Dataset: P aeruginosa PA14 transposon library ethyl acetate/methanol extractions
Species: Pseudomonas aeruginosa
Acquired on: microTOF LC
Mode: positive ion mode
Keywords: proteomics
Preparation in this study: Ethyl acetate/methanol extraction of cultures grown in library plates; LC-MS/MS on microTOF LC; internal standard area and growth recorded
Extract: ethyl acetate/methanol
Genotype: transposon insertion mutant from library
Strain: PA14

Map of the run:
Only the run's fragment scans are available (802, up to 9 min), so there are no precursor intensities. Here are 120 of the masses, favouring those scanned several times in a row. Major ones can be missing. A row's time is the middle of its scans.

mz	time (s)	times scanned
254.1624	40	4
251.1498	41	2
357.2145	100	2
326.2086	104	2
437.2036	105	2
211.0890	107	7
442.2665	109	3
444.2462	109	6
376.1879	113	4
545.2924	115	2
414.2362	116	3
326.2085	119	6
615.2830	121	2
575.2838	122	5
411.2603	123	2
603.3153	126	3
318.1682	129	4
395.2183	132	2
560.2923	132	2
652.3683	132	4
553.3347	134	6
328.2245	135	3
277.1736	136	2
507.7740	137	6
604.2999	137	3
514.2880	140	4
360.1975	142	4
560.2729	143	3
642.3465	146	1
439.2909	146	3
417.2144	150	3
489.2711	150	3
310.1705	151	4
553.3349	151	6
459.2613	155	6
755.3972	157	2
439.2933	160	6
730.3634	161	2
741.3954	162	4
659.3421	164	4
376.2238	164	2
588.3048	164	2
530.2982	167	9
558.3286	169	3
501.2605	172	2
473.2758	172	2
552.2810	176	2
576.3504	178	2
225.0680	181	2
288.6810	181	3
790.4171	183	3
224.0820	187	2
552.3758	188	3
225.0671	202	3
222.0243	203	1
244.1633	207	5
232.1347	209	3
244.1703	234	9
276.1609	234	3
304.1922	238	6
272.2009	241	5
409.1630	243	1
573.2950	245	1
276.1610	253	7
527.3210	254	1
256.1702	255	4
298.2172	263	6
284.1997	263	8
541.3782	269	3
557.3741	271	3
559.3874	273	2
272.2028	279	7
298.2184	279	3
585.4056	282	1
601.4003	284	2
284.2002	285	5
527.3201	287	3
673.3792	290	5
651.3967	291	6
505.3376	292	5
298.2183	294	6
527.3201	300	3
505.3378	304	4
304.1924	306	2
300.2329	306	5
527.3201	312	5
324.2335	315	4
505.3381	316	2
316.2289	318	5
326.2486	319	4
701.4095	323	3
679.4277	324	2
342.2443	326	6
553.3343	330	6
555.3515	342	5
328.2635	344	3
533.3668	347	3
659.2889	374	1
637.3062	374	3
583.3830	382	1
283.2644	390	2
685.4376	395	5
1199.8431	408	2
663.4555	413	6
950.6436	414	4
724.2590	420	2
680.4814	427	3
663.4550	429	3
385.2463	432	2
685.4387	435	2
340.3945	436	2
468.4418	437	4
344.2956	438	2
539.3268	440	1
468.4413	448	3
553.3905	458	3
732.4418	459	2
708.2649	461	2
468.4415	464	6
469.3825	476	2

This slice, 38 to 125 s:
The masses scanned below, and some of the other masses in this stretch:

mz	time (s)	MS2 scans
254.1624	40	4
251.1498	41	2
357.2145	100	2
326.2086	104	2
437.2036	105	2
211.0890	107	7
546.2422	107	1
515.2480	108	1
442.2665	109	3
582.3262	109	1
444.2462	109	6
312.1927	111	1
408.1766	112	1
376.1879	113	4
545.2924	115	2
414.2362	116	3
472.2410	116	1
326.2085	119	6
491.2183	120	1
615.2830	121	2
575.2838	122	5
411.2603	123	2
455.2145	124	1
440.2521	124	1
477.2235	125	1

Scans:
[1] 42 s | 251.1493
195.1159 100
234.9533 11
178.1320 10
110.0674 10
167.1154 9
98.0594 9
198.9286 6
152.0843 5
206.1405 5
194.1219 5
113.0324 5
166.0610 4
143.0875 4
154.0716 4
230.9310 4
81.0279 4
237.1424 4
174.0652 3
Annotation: Tentative composition C12H19N4O2+. A better scan would help confirm this. Much of the strong signal is not assigned to this ion.

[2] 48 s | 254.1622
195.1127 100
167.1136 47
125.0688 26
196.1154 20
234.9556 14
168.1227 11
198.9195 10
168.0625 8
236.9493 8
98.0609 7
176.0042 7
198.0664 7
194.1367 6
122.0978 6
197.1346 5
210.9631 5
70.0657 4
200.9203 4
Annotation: Tentative composition C11H20N5O2+. A better scan would help confirm this. Confidence 0.67.
Ranked candidates for C11H19N5O2 [M+H]+:
  Verpacamide A, NC(N)=NCCCC1NC(=O)C2CCCN2C1=O, p=24%
  not listed, p=76%
Peak formulas, by exact mass:
  70.0657 = C4H8N+ loss of C7H12N4O2
  98.0609 = C5H8NO+ loss of C6H12N4O
  122.0978 = C8H12N+ loss of C3H8N4O2
  168.1227 = C7H14N5+ loss of C4H6O2
  195.1127 = C10H15N2O2+ loss of CH5N3

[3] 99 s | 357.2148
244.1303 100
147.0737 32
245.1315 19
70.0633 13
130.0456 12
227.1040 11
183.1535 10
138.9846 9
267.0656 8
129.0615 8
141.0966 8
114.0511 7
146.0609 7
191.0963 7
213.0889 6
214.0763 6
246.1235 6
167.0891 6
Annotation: Tentatively Ile-Pro-Gln, CCC(C)C(N)C(=O)N1CCCC1C(=O)NC(CCC(N)=O)C(=O)O or a related isomer (C16H28N4O5, [M+H]+). Confidence 0.52.
Ranked candidates for C16H28N4O5 [M+H]+:
  Ile-Pro-Gln, CCC(C)C(N)C(=O)N1CCCC1C(=O)NC(CCC(N)=O)C(=O)O, p=38%
  Leu-Pro-Gln, CC(C)CC(N)C(=O)N1CCCC1C(=O)NC(CCC(N)=O)C(=O)O, p=20%
  not listed, p=42%
Peak formulas, by exact mass:
  70.0633 = C4H8N+
  146.0609 = C9H8NO+
  246.1235 = C13H16N3O2+

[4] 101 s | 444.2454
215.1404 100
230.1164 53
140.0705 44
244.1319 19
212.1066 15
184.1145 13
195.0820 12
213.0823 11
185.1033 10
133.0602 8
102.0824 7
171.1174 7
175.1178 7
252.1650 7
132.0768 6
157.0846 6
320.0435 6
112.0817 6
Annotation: Likely formula C19H33N5O7 ([M+H]+, ion C19H34N5O7+). A better scan would help confirm this. Confidence 0.85.
Ranked candidates for C19H33N5O7 [M+H]+:
  CC(C)C(NC(=O)C1CCCN1C(=O)C(NC(=O)C(N)CCC(N)=O)C(C)O)C(=O)O (in silico), p=11%
  not listed, p=89%
Peak formulas, by exact mass:
  132.0768 = C4H10N3O2+
  133.0602 = C4H9N2O3+
  140.0705 = C7H10NO2+
  171.1174 = C13H15+
  175.1178 = C6H15N4O2+
  185.1033 = C7H13N4O2+
  195.0820 = C14H11O+
  212.1066 = C14H14NO+
  213.0823 = C4H13N4O6+
  230.1164 = C14H16NO2+
  252.1650 = C8H22N5O4+ loss of C11H12O3

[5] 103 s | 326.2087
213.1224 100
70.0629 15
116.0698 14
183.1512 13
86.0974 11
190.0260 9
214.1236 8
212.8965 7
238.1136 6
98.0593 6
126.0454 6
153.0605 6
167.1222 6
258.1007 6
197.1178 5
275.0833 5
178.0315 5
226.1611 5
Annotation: Tentatively Ile-Pro-Pro, CCC(C)C(N)C(=O)N1CCCC1C(=O)N1CCCC1C(=O)O or a related isomer (C16H27N3O4, [M+H]+). Confidence 0.51.
Ranked candidates for C16H27N3O4 [M+H]+:
  Ile-Pro-Pro, CCC(C)C(N)C(=O)N1CCCC1C(=O)N1CCCC1C(=O)O, p=34%
  Leu-Pro-Pro, CC(C)CC(N)C(=O)N1CCCC1C(=O)N1CCCC1C(=O)O, p=30%
  not listed, p=36%
Peak formulas, by exact mass:
  86.0974 = C5H12N+
  98.0593 = C5H8NO+
  116.0698 = C5H10NO2+
  183.1512 = C10H19N2O+ loss of C6H9NO3
  197.1178 = C11H17O3+ loss of C5H11N3O
  213.1224 = C10H17N2O3+ loss of C6H11NO

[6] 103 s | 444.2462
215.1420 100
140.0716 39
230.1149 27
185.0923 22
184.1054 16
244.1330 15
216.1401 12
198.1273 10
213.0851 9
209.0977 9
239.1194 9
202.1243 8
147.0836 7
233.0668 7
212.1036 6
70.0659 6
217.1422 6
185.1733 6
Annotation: Likely formula C19H33N5O7 ([M+H]+, ion C19H34N5O7+). Confidence 0.84.
Ranked candidates for C19H33N5O7 [M+H]+:
  CC(C)C(NC(=O)C1CCCN1C(=O)C(NC(=O)C(N)CCC(N)=O)C(C)O)C(=O)O (in silico), p=14%
  CC(C)C(NC(=O)C1CCCN1C(=O)C(CCC(N)=O)NC(=O)C(N)C(C)O)C(=O)O (in silico), p=3%
  not listed, p=83%
Peak formulas, by exact mass:
  70.0659 = C4H8N+
  140.0716 = C7H10NO2+
  185.0923 = C8H13N2O3+
  198.1273 = C14H16N+
  202.1243 = C13H16NO+
  209.0977 = C15H13O+
  212.1036 = C9H14N3O3+
  215.1420 = C15H19O+
  216.1401 = C14H18NO+
  239.1194 = C15H15N2O+
  244.1330 = C15H18NO2+

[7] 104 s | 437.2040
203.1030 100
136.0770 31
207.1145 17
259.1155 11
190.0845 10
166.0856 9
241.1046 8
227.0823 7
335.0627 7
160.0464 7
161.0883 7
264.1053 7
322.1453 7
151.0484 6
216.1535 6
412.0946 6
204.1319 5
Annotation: Likely formula C20H28N4O7 ([M+H]+, ion C20H29N4O7+). A better scan would help confirm this. Confidence 0.86.
Ranked candidates for C20H28N4O7 [M+H]+:
  CC(N)C(=O)NC(Cc1ccc(O)cc1)C(=O)N1CCCC1C(=O)NC(CO)C(=O)O (in silico), p=17%
  not listed, p=83%
Peak formulas, by exact mass:
  136.0770 = C8H10NO+
  151.0484 = C7H7N2O2+
  166.0856 = C9H12NO2+
  203.1030 = C8H15N2O4+
  204.1319 = C8H18N3O3+
  227.0823 = C13H11N2O2+
  259.1155 = C12H19O6+ loss of C8H10N4O
  264.1053 = C10H18NO7+ loss of C10H11N3

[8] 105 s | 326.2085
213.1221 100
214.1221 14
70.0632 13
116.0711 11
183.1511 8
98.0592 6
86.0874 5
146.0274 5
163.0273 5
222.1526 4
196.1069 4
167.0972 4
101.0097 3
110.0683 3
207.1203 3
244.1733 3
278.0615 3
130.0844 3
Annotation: Tentatively Ile-Pro-Pro, CCC(C)C(N)C(=O)N1CCCC1C(=O)N1CCCC1C(=O)O or a related isomer (C16H27N3O4, [M+H]+). A better scan would help confirm this. Confidence 0.51.
Ranked candidates for C16H27N3O4 [M+H]+:
  Ile-Pro-Pro, CCC(C)C(N)C(=O)N1CCCC1C(=O)N1CCCC1C(=O)O, p=31%
  Leu-Pro-Pro, CC(C)CC(N)C(=O)N1CCCC1C(=O)N1CCCC1C(=O)O, p=27%
  not listed, p=42%
Peak formulas, by exact mass:
  98.0592 = C5H8NO+
  116.0711 = C5H10NO2+
  183.1511 = C10H19N2O+ loss of C6H9NO3
  213.1221 = C10H17N2O3+ loss of C6H11NO
  214.1221 = C14H16NO+

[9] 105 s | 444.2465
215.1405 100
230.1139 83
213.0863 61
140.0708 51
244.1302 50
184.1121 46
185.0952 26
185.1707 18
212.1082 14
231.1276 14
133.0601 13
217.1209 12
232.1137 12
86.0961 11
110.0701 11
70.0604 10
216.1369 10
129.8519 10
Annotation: Likely formula C19H33N5O7 ([M+H]+, ion C19H34N5O7+). A better scan would help confirm this. Confidence 0.83.
Peak formulas, by exact mass:
  86.0961 = C5H12N+
  110.0701 = C5H8N3+
  133.0601 = C4H9N2O3+
  140.0708 = C7H10NO2+
  184.1121 = C13H14N+
  185.0952 = C13H13O+
  212.1082 = C14H14NO+
  213.0863 = C9H13N2O4+
  216.1369 = C14H18NO+
  230.1139 = C9H16N3O4+
  232.1137 = C17H14N+

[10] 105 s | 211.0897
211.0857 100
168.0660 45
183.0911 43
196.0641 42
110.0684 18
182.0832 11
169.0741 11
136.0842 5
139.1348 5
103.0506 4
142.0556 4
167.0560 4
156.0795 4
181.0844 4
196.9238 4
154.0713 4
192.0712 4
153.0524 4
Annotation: [M+H]+ of C13H10N2O, probably Pyocyanin, C[n+]1c2ccccc2nc2c([O-])cccc21. Confidence 0.86.
Ranked candidates for C13H10N2O [M+H]+:
  Pyocyanin, C[n+]1c2ccccc2nc2c([O-])cccc21, p=86%
  not listed, p=14%
Peak formulas, by exact mass:
  156.0795 = C11H10N+ loss of C2HNO
  169.0741 = C11H9N2+ loss of C2H2O
  183.0911 = C12H11N2+ loss of CO
  211.0857 = precursor

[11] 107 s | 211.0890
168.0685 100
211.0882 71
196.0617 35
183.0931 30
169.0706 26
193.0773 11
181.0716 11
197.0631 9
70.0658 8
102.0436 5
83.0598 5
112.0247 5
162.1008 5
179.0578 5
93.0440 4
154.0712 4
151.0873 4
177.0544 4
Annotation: [M+H]+ of C13H10N2O, probably Pyocyanin, C[n+]1c2ccccc2nc2c([O-])cccc21. Confidence 0.87. Likely class: Diazanaphthalenes.
Ranked candidates for C13H10N2O [M+H]+:
  Pyocyanin, C[n+]1c2ccccc2nc2c([O-])cccc21, p=87%
  not listed, p=13%
Peak formulas, by exact mass:
  93.0440 = C5H5N2+ loss of C8H6O
  183.0931 = C12H11N2+ loss of CO
  193.0773 = C13H9N2+ loss of H2O
  211.0882 = precursor

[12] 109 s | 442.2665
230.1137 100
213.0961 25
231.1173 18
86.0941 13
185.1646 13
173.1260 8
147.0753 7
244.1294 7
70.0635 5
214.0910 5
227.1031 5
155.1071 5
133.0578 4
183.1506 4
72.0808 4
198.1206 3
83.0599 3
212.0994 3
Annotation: Likely formula C20H35N5O6 ([M+H]+, ion C20H36N5O6+). Confidence 0.89.
Ranked candidates for C20H35N5O6 [M+H]+:
  CCC(C)C(N)C(=O)NC(C(=O)N1CCCC1C(=O)NC(CC(N)=O)C(=O)O)C(C)C (in silico), p=8%
  CC(C)CC(N)C(=O)NC(C(=O)N1CCCC1C(=O)NC(CC(N)=O)C(=O)O)C(C)C (in silico), p=4%
  not listed, p=88%
Peak formulas, by exact mass:
  70.0635 = C4H8N+
  147.0753 = C5H11N2O3+
  155.1071 = C9H15O2+
  183.1506 = C10H19N2O+
  185.1646 = C10H21N2O+
  227.1031 = C10H15N2O4+
  230.1137 = C9H16N3O4+
  244.1294 = C10H18N3O4+ loss of C10H18N2O2

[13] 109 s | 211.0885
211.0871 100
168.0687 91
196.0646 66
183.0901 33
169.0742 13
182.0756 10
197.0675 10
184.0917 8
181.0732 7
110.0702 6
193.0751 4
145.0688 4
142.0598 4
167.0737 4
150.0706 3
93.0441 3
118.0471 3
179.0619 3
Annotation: [M+H]+ of C13H10N2O, probably Pyocyanin, C[n+]1c2ccccc2nc2c([O-])cccc21. Confidence 0.88.
Ranked candidates for C13H10N2O [M+H]+:
  Pyocyanin, C[n+]1c2ccccc2nc2c([O-])cccc21, p=88%
  not listed, p=12%
Peak formulas, by exact mass:
  183.0901 = C12H11N2+ loss of CO
  193.0751 = C13H9N2+ loss of H2O
  211.0871 = precursor

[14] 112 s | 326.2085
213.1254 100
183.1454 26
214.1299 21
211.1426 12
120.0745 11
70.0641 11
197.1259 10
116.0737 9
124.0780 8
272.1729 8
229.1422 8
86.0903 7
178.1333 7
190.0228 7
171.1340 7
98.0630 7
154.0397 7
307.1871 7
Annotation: Tentative composition C16H28N3O4+. Confidence 0.63.
Ranked candidates for C16H27N3O4 [M+H]+:
  Ile-Pro-Pro, CCC(C)C(N)C(=O)N1CCCC1C(=O)N1CCCC1C(=O)O, p=34%
  Leu-Pro-Pro, CC(C)CC(N)C(=O)N1CCCC1C(=O)N1CCCC1C(=O)O, p=22%
  not listed, p=44%
Peak formulas, by exact mass:
  70.0641 = C4H8N+
  178.1333 = C10H16N3+ loss of C6H12O4
  211.1426 = C11H19N2O2+ loss of C5H9NO2
  229.1422 = C12H21O4+ loss of C4H7N3

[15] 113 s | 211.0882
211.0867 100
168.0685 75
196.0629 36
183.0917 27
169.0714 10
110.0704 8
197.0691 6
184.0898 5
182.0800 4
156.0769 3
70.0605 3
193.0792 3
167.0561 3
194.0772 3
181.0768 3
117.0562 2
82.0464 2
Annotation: [M+H]+ of C13H10N2O, probably Pyocyanin, C[n+]1c2ccccc2nc2c([O-])cccc21. Confidence 0.89. Likely class: Diazanaphthalenes.
Ranked candidates for C13H10N2O [M+H]+:
  Pyocyanin, C[n+]1c2ccccc2nc2c([O-])cccc21, p=89%
  not listed, p=11%
Peak formulas, by exact mass:
  183.0917 = C12H11N2+ loss of CO
  211.0867 = precursor

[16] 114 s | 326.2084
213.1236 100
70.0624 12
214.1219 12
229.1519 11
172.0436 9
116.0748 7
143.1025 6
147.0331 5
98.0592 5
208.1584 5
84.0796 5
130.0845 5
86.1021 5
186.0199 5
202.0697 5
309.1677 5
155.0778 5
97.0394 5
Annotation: Likely formula C16H27N3O4 ([M+H]+, ion C16H28N3O4+). Confidence 0.75.
Ranked candidates for C16H27N3O4 [M+H]+:
  Ile-Pro-Pro, CCC(C)C(N)C(=O)N1CCCC1C(=O)N1CCCC1C(=O)O, p=38%
  Leu-Pro-Pro, CC(C)CC(N)C(=O)N1CCCC1C(=O)N1CCCC1C(=O)O, p=24%
  not listed, p=38%
Peak formulas, by exact mass:
  84.0796 = C5H10N+
  97.0394 = C4H5N2O+
  98.0592 = C5H8NO+
  130.0845 = C6H12NO2+ loss of C10H16N2O2
  213.1236 = C10H17N2O3+ loss of C6H11NO
  214.1219 = C14H16NO+

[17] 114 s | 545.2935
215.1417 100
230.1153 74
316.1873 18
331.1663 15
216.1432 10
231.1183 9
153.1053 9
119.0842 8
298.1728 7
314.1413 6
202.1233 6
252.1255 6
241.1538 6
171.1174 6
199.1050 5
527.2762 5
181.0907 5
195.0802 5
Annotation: Likely formula C23H40N6O9 ([M+H]+, ion C23H41N6O9+). Confidence 0.87. Likely class: Carboxylic acids and derivatives. A better scan would help confirm this.
Ranked candidates for C23H40N6O9 [M+H]+:
  CC(C)C(NC(=O)C1CCCN1C(=O)C(NC(=O)C(CCC(N)=O)NC(=O)C(N)C(C)O)C(C)O)C(=O)O (in silico), p=15%
  not listed, p=85%
Peak formulas, by exact mass:
  119.0842 = C9H11+
  171.1174 = C13H15+
  195.0802 = C14H11O+
  199.1050 = C4H15N4O5+
  202.1233 = C13H16NO+
  241.1538 = C12H21N2O3+
  314.1413 = C11H24NO9+
  527.2762 = C23H39N6O8+ loss of H2O

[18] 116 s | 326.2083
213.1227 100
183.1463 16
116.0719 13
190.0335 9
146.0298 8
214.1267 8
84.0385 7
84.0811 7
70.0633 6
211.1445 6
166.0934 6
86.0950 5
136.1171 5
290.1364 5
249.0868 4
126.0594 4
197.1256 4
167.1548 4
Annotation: Tentatively Ile-Pro-Pro, CCC(C)C(N)C(=O)N1CCCC1C(=O)N1CCCC1C(=O)O or a related isomer (C16H27N3O4, [M+H]+). Confidence 0.51.
Ranked candidates for C16H27N3O4 [M+H]+:
  Ile-Pro-Pro, CCC(C)C(N)C(=O)N1CCCC1C(=O)N1CCCC1C(=O)O, p=34%
  Leu-Pro-Pro, CC(C)CC(N)C(=O)N1CCCC1C(=O)N1CCCC1C(=O)O, p=30%
  not listed, p=36%
Peak formulas, by exact mass:
  70.0633 = C4H8N+
  84.0811 = C5H10N+
  86.0950 = C5H12N+
  116.0719 = C5H10NO2+
  211.1445 = C11H19N2O2+ loss of C5H9NO2
  213.1227 = C10H17N2O3+ loss of C6H11NO

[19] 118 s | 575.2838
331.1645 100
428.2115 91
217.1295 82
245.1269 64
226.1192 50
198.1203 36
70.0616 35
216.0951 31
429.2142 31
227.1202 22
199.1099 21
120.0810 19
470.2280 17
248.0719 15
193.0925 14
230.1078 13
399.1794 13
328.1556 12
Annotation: Tentatively NC(=O)CCC(NC(=O)C1CCCN1C(=O)C1CCCN1C(=O)C(N)Cc1ccccc1)C(=O)NC(CO)C(=O)O or a related isomer (C27H38N6O8, [M+H]+). A better scan would help confirm this. Confidence 0.50.
Peak formulas, by exact mass:
  120.0810 = C8H10N+
  193.0925 = C5H13N4O4+
  217.1295 = C8H17N4O3+
  226.1192 = C10H16N3O3+
  248.0719 = C16H10NO2+
  328.1556 = C19H22NO4+

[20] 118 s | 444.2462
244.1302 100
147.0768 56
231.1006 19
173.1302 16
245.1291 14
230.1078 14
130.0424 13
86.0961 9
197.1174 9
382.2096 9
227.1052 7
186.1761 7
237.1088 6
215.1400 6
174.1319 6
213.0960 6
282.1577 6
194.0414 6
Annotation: Likely formula C19H33N5O7 ([M+H]+, ion C19H34N5O7+). A better scan would help confirm this. Confidence 0.88.
Ranked candidates for C19H33N5O7 [M+H]+:
  CC(C)C(NC(=O)C(N)C(C)O)C(=O)N1CCCC1C(=O)NC(CCC(N)=O)C(=O)O (in silico), p=6%
  CCC(C)C(NC(=O)C(N)CO)C(=O)N1CCCC1C(=O)NC(CCC(N)=O)C(=O)O (in silico), p=4%
  not listed, p=90%
Peak formulas, by exact mass:
  86.0961 = C5H12N+
  147.0768 = C5H11N2O3+
  173.1302 = C8H17N2O2+
  194.0414 = C4H8N3O6+
  197.1174 = C11H17O3+
  215.1400 = C10H19N2O3+
  231.1006 = C14H15O3+
  237.1088 = C8H17N2O6+
  382.2096 = C17H28N5O5+ loss of C2H6O2

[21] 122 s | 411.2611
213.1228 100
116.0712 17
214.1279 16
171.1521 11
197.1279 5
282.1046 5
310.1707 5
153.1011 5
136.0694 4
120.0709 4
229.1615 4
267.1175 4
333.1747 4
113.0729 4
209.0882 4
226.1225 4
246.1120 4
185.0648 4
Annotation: Likely formula C20H34N4O5 ([M+H]+, ion C20H35N4O5+). Confidence 0.82.
Ranked candidates for C20H34N4O5 [M+H]+:
  CC(C)C(N)C(=O)NC(C(=O)N1CCCC1C(=O)N1CCCC1C(=O)O)C(C)C, p=43%
  not listed, p=57%
Peak formulas, by exact mass:
  116.0712 = C5H10NO2+
  153.1011 = C8H13N2O+
  197.1279 = C10H17N2O2+
  213.1228 = C10H17N2O3+ loss of C10H18N2O2

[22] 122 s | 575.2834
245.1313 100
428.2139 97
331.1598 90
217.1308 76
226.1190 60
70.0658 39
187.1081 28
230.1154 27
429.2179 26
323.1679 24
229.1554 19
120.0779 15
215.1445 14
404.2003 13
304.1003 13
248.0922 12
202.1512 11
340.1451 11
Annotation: Tentatively NC(=O)CCC(NC(=O)C1CCCN1C(=O)C1CCCN1C(=O)C(N)Cc1ccccc1)C(=O)NC(CO)C(=O)O or a related isomer (C27H38N6O8, [M+H]+). Confidence 0.62. Likely class: Polypeptides. A better scan would help confirm this.
Peak formulas, by exact mass:
  70.0658 = C4H8N+
  187.1081 = C8H15N2O3+
  215.1445 = C15H19O+
  226.1190 = C10H16N3O3+
  229.1554 = C11H21N2O3+
  340.1451 = C10H22N5O8+

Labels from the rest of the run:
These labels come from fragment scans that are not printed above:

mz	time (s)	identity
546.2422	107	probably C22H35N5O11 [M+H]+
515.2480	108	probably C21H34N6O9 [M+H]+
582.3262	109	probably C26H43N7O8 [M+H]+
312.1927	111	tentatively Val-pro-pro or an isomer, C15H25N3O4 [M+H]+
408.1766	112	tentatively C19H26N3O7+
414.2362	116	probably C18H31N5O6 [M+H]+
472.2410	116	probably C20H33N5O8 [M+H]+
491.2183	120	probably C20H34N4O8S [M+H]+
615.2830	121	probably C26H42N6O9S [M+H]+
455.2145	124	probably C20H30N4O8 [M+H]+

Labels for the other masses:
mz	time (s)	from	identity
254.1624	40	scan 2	tentatively C11H20N5O2+
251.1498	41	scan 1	tentatively C12H19N4O2+ (the spectrum may be mixed)
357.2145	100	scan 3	tentatively Ile-Pro-Gln or an isomer, C16H28N4O5 [M+H]+
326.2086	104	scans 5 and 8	tentatively Ile-Pro-Pro or an isomer, C16H27N3O4 [M+H]+
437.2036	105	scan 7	probably C20H28N4O7 [M+H]+
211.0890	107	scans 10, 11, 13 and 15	likely Pyocyanin, C13H10N2O [M+H]+
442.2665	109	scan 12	probably C20H35N5O6 [M+H]+
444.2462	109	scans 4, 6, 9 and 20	probably C19H33N5O7 [M+H]+
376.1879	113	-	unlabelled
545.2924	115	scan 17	probably C23H40N6O9 [M+H]+
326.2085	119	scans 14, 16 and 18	tentatively Ile-Pro-Pro or an isomer, C16H27N3O4 [M+H]+
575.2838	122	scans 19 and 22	tentatively NC(=O)CCC(NC(=O)C1CCCN1C(=O)C1CCCN1C(=O)C(N)Cc1ccccc1)C(=O)NC(CO)C(=O)O or an isomer, C27H38N6O8 [M+H]+
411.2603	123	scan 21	probably C20H34N4O5 [M+H]+
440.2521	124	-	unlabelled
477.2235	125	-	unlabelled